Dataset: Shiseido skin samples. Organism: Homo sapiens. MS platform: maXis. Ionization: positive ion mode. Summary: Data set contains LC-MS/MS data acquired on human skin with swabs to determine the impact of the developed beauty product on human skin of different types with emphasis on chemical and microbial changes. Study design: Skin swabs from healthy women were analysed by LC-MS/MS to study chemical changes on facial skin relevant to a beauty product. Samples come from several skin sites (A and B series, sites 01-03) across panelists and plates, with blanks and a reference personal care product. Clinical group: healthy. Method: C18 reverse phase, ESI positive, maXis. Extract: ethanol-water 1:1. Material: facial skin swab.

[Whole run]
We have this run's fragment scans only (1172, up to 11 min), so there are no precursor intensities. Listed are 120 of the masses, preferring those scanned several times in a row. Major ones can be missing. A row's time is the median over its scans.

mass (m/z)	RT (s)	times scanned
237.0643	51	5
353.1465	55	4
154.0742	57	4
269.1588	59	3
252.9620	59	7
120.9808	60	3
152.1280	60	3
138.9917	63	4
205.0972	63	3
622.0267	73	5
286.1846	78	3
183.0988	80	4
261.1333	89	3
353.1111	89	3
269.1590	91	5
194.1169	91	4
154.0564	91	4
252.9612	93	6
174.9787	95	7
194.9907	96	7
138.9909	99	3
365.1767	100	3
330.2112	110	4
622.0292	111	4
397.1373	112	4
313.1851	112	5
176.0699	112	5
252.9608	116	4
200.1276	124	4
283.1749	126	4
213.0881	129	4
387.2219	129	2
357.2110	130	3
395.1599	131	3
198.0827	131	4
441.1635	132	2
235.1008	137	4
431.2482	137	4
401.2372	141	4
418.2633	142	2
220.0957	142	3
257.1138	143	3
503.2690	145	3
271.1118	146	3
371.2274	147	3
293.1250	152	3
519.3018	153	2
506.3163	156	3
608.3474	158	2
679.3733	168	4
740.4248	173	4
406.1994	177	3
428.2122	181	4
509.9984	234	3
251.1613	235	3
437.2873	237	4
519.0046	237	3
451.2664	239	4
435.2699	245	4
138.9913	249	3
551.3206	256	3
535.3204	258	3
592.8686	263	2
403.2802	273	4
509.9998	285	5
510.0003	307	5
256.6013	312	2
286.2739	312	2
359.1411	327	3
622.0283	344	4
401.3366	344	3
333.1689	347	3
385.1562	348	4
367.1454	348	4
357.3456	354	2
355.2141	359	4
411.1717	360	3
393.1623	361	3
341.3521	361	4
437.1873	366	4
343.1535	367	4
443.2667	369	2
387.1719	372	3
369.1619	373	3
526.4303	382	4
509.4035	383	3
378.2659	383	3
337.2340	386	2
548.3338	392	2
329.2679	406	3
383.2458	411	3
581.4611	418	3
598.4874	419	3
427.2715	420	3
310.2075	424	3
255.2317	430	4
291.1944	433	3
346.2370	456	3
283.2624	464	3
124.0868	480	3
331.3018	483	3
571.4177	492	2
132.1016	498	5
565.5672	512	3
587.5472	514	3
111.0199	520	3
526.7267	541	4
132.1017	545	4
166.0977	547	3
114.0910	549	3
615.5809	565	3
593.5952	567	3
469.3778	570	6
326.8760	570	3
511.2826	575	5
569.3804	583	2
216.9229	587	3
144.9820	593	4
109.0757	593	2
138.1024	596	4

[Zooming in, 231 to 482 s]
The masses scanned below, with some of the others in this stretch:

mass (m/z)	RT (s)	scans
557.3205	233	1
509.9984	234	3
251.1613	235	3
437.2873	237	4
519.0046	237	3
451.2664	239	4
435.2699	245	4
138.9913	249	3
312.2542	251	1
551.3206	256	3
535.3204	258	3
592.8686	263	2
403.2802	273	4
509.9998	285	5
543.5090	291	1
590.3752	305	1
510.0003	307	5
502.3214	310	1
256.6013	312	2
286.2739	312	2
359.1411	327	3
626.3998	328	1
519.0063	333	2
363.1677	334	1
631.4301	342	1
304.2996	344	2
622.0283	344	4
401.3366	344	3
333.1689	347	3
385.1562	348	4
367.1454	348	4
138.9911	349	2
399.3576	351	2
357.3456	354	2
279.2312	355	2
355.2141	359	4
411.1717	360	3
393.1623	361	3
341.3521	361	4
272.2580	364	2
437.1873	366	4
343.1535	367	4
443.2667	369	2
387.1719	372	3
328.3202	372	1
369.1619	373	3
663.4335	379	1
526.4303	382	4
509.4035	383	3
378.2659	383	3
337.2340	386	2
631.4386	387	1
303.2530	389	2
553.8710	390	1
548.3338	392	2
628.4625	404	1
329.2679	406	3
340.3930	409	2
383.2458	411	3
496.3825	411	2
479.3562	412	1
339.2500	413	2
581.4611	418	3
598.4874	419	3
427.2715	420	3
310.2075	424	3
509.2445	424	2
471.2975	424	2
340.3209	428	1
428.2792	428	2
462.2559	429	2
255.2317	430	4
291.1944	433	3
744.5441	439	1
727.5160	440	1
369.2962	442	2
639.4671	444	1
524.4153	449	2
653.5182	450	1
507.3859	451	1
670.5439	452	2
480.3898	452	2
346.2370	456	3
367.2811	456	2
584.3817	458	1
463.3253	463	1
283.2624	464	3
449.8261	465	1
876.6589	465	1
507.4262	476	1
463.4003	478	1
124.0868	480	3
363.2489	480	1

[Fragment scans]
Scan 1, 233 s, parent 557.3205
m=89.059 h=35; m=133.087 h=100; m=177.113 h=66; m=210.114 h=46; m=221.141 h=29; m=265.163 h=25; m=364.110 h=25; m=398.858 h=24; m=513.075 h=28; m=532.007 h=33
Small ions: 89.059 C4H9O2+.

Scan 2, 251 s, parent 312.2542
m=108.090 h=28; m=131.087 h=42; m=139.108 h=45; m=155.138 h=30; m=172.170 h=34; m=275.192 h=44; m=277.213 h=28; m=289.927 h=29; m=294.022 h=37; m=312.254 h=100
Best ion formula, uncertain: C18H34NO3+. This ion alone may not settle the call.

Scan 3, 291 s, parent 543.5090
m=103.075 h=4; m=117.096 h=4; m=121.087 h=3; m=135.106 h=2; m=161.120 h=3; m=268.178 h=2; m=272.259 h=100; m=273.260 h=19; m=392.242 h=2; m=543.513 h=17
Best ion formula, uncertain: C32H67N2O4+.
Peak assignments:
  103.075 = C5H11O2+
  272.259 = C16H34NO2+
  543.513 = precursor

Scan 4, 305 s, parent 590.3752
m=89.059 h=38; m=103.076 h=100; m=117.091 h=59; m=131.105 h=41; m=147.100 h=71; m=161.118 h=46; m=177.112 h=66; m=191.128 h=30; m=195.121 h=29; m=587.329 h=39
Small ions: 89.059 C4H9O2+.

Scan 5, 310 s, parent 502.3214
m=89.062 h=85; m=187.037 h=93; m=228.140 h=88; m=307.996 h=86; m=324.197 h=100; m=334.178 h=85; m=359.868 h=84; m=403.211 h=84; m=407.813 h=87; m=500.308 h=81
Ion formula C22H48NO11+; adduct and structure open. A better scan would help confirm this. Some main peaks are unassigned, so the spectrum may be mixed.

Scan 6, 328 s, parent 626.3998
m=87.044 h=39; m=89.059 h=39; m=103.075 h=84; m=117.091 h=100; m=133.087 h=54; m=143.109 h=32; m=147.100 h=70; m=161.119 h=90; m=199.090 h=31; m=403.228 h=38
Small ions: 143.109 C8H15O2+, 89.059 C4H9O2+, 87.044 C4H7O2+.

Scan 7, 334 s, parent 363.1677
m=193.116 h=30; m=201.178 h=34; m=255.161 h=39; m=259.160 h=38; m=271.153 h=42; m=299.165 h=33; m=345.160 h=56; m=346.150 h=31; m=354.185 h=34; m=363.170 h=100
Mass differences fit H2O to 345.160. Formula candidates: C19H24FN2O4+ 0.13; C17H23N4O5+ 0.10.

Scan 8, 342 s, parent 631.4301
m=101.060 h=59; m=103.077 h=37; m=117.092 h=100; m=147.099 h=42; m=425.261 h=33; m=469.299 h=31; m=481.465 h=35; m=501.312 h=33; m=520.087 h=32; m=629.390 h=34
Small ions: 103.077 C5H11O2+.

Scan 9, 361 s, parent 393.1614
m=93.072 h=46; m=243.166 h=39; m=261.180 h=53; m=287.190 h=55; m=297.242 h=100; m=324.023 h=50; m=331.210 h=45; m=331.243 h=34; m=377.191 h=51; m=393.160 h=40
Small ions: 93.072 C7H9+.

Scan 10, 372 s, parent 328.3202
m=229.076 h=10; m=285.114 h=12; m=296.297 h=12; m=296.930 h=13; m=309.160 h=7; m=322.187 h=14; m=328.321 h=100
Best ion formula, uncertain: C20H42NO2+. A better scan would help confirm this.

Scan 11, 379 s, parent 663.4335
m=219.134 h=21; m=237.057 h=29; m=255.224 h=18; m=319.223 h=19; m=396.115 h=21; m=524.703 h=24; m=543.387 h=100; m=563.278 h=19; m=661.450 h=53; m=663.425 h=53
Best ion formula, uncertain: C32H64NaO12+. This ion alone may not settle the call.

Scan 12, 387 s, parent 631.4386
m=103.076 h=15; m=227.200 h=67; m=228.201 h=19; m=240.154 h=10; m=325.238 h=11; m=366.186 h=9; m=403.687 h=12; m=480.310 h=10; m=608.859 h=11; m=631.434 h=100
No confident match or formula.

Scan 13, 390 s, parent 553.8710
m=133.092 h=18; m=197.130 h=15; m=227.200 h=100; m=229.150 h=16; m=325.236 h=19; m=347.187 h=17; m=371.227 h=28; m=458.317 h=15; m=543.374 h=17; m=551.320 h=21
Unknown.

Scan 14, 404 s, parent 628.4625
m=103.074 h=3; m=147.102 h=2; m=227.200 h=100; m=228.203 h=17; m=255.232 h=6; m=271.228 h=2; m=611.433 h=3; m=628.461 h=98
[M+NH4]+ of C31H62O11; a weak lead is CCCCCCCCCCCC(=O)OCCOCCOCCOCCOCCOCCOCCOCCOCCOC or something close to it. A better scan would help confirm this.
Peak assignments:
  227.200 = C14H27O2+
  255.232 = C16H31O2+
  628.461 = precursor

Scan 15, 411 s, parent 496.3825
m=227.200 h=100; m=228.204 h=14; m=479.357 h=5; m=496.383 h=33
[M+NH4]+ of C25H50O8; probably CCCCCCCCCCCC(=O)OCCOCCOCCOCCOCCOCCOC or a near isomer. Likely class: Fatty Acyls.
Peak assignments:
  227.200 = C14H27O2+
  479.357 = C25H51O8+ (loss of NH3)
  496.383 = precursor

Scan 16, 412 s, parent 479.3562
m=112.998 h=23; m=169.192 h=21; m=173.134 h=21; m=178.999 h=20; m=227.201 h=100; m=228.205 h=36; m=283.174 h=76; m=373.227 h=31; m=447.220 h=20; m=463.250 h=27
Comes out with scan 15, and the two masses fit one molecule, C25H50O8, as [M+NH4]+ there and [M+H]+ here. That would make the ion C25H51O8+.

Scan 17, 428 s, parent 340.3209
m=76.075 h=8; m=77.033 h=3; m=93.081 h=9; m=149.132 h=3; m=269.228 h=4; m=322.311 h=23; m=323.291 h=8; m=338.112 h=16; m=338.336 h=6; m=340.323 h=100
Best ion formula, uncertain: C21H42NO2+.
Peak assignments:
  76.075 = C3H10NO+
  149.132 = C11H17+
  322.311 = C21H40NO+ (loss of H2O)
  323.291 = C21H39O2+ (loss of NH3)
  340.323 = precursor

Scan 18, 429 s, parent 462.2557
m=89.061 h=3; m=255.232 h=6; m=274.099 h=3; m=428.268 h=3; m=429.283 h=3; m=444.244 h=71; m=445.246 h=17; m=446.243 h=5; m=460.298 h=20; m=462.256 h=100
Mass differences fit H2O to 444.244.

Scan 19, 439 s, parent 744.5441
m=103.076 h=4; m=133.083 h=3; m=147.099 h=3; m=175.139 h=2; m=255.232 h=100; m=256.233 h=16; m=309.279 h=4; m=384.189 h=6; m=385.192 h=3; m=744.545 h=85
Ion C37H78NO13+, likely [M+NH4]+ of C37H74O13; structure open.
Ranked candidates for C37H74O13 [M+NH4]+:
  CCCCCCCCCCCCCC(=O)OCCOCCOCCOCCOCCOCCOCCOCCOCCOCCOCCOC (in silico): 20%
  other: 80%
Peak assignments:
  255.232 = C16H31O2+
  384.189 = C15H30NO10+
  744.545 = precursor

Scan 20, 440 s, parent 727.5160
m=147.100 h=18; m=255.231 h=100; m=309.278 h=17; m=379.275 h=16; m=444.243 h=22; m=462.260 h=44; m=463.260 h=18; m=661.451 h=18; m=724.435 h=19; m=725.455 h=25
Best ion formula, uncertain: C37H75O13+. This ion alone may not settle the call. Some main peaks are unassigned, so the spectrum may be mixed.

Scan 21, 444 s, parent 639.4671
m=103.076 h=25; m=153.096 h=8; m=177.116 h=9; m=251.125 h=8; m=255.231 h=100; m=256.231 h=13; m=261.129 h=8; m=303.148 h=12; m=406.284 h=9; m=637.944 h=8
Best ion formula, uncertain: C33H67O11+. This ion alone may not settle the call.
Peak assignments:
  103.076 = C5H11O2+
  251.125 = C14H19O4+
  255.231 = C16H31O2+
  261.129 = C19H17O+

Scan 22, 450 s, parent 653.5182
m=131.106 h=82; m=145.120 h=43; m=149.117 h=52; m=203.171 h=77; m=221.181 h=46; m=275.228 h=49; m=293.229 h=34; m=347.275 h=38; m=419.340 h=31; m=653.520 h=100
Small ions: 149.117 C7H17O3+.

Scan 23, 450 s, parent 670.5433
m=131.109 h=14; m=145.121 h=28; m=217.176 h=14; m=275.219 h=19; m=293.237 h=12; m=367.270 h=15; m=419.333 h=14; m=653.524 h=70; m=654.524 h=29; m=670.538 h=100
Small ions: 131.109 C7H15O2+.

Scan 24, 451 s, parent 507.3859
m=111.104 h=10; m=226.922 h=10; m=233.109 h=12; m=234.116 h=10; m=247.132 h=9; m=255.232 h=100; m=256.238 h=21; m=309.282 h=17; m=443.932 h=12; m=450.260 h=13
Best ion formula, uncertain: C27H55O8+. This ion alone may not settle the call.
Peak assignments:
  247.132 = C15H19O3+
  255.232 = C16H31O2+

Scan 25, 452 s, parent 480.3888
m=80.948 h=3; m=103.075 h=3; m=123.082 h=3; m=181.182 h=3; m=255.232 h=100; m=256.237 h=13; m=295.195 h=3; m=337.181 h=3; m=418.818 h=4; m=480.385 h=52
Formula candidates: C29H54NO2S+ 0.57; C32H50NO2+ 0.13. The first would be C29H53NO2S as [M+H]+.

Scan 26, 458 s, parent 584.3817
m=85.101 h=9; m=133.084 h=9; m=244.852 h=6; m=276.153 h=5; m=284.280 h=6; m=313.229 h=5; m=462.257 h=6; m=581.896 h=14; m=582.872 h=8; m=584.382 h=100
Small ions: 85.101 C6H13+.

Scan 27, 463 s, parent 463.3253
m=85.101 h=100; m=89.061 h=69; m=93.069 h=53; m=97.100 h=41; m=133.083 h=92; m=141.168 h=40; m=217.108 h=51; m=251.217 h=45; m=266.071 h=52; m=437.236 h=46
Small ions: 97.100 C7H13+, 89.061 C4H9O2+, 85.101 C6H13+.

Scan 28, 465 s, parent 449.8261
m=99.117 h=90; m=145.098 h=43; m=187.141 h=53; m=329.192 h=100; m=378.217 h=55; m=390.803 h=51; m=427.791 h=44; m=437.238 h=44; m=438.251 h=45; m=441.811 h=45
Small ions: 99.117 C7H15+.

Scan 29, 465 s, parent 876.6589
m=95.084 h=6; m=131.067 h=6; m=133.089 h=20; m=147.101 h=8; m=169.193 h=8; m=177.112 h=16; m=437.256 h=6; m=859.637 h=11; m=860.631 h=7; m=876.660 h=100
Mass differences fit NH3 to 859.637. Small ions: 169.193 C12H25+.

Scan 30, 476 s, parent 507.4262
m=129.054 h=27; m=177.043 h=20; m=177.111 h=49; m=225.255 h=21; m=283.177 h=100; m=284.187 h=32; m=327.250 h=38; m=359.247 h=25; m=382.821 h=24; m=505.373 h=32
Best ion formula, uncertain: C28H59O7+.

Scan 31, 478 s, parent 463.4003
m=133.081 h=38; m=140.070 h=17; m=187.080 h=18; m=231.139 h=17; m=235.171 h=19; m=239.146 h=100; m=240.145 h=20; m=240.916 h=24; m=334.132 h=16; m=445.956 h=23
Best ion formula, uncertain: C26H55O6+. A better scan would help confirm this. Some main peaks are unassigned, so the spectrum may be mixed.

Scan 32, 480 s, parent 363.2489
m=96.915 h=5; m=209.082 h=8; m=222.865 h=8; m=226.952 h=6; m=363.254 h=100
Best ion formula, uncertain: C22H35O4+. A better scan would help confirm this.

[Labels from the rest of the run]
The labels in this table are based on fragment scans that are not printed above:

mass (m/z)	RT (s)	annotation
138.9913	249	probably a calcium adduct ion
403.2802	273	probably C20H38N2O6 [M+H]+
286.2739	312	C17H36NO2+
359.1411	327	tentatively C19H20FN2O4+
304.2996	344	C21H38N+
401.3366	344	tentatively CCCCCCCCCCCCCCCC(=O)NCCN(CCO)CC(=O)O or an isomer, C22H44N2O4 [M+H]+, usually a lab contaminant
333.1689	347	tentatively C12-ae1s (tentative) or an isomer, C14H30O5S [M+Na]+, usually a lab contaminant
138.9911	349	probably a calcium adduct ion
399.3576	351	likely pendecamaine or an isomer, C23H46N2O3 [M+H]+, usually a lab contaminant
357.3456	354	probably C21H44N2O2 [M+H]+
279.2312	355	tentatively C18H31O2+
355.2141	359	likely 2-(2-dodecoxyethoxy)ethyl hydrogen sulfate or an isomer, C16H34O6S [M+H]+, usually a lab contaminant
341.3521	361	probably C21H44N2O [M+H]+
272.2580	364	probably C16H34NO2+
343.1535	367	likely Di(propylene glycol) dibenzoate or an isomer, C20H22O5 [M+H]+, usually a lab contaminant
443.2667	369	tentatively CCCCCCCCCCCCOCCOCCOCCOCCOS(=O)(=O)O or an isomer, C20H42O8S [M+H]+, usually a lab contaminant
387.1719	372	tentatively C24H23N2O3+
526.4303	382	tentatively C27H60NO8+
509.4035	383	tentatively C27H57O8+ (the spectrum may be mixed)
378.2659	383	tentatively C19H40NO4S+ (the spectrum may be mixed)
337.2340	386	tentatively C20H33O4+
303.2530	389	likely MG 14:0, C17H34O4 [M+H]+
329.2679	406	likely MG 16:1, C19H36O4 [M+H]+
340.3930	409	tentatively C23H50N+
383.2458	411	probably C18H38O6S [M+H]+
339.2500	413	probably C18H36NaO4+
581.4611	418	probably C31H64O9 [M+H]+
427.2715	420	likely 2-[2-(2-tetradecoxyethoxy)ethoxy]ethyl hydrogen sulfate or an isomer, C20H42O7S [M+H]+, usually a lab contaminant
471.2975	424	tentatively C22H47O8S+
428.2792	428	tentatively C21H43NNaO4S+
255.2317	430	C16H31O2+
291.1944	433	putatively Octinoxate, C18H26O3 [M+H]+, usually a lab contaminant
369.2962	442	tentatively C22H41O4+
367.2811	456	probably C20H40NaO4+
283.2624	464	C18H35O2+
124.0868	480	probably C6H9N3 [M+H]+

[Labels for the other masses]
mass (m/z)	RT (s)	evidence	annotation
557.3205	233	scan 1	unassigned
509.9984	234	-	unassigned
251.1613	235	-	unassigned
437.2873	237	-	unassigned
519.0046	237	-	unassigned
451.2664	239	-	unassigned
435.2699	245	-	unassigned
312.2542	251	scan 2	tentatively C18H34NO3+
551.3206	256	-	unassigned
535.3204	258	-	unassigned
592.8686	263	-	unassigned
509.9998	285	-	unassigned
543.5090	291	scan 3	tentatively C32H67N2O4+
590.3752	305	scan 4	unassigned
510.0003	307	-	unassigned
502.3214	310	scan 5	probably C22H48NO11+ (the spectrum may be mixed)
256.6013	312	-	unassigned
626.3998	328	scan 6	unassigned
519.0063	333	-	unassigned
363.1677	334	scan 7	unassigned
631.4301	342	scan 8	unassigned
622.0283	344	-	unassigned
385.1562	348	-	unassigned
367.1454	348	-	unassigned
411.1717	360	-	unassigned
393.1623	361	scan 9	unassigned
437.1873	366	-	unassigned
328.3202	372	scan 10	tentatively C20H42NO2+
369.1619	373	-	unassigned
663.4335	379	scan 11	tentatively C32H64NaO12+
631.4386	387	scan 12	unassigned
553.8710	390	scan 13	unassigned
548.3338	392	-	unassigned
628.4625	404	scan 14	tentatively CCCCCCCCCCCC(=O)OCCOCCOCCOCCOCCOCCOCCOCCOCCOC or an isomer, C31H62O11 [M+NH4]+, usually a lab contaminant
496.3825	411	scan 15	likely CCCCCCCCCCCC(=O)OCCOCCOCCOCCOCCOCCOC or an isomer, C25H50O8 [M+NH4]+, usually a lab contaminant
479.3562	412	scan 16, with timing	probably [M+H]+ of the molecule that gives 496.3825 (likely CCCCCCCCCCCC(=O)OCCOCCOCCOCCOCCOCCOC or an isomer), usually a lab contaminant
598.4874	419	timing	probably [M+NH4]+ of the molecule that gives 581.4611 (C31H64O9)
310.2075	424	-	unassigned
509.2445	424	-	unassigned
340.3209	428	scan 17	tentatively C21H42NO2+
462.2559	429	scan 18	unassigned
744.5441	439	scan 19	probably C37H74O13 [M+NH4]+
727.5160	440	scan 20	tentatively C37H75O13+ (the spectrum may be mixed)
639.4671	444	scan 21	tentatively C33H67O11+
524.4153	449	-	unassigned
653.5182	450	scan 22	unassigned
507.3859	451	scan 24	tentatively C27H55O8+
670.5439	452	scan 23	unassigned
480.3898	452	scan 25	unassigned
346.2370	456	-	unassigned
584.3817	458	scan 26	unassigned
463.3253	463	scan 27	unassigned
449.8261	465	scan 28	unassigned
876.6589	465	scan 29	unassigned
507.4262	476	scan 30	tentatively C28H59O7+
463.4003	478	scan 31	tentatively C26H55O6+ (the spectrum may be mixed)
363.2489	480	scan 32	tentatively C22H35O4+

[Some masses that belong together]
- At 411 s, 2 masses probably come from one molecule, likely CCCCCCCCCCCC(=O)OCCOCCOCCOCCOCCOCCOC or an isomer (C25H50O8), usually a lab contaminant: 496.3825 [M+NH4]+ and 479.3562 [M+H]+.
- At 418 s, 2 masses probably come from one molecule, C31H64O9: 581.4611 [M+H]+ and 598.4874 [M+NH4]+.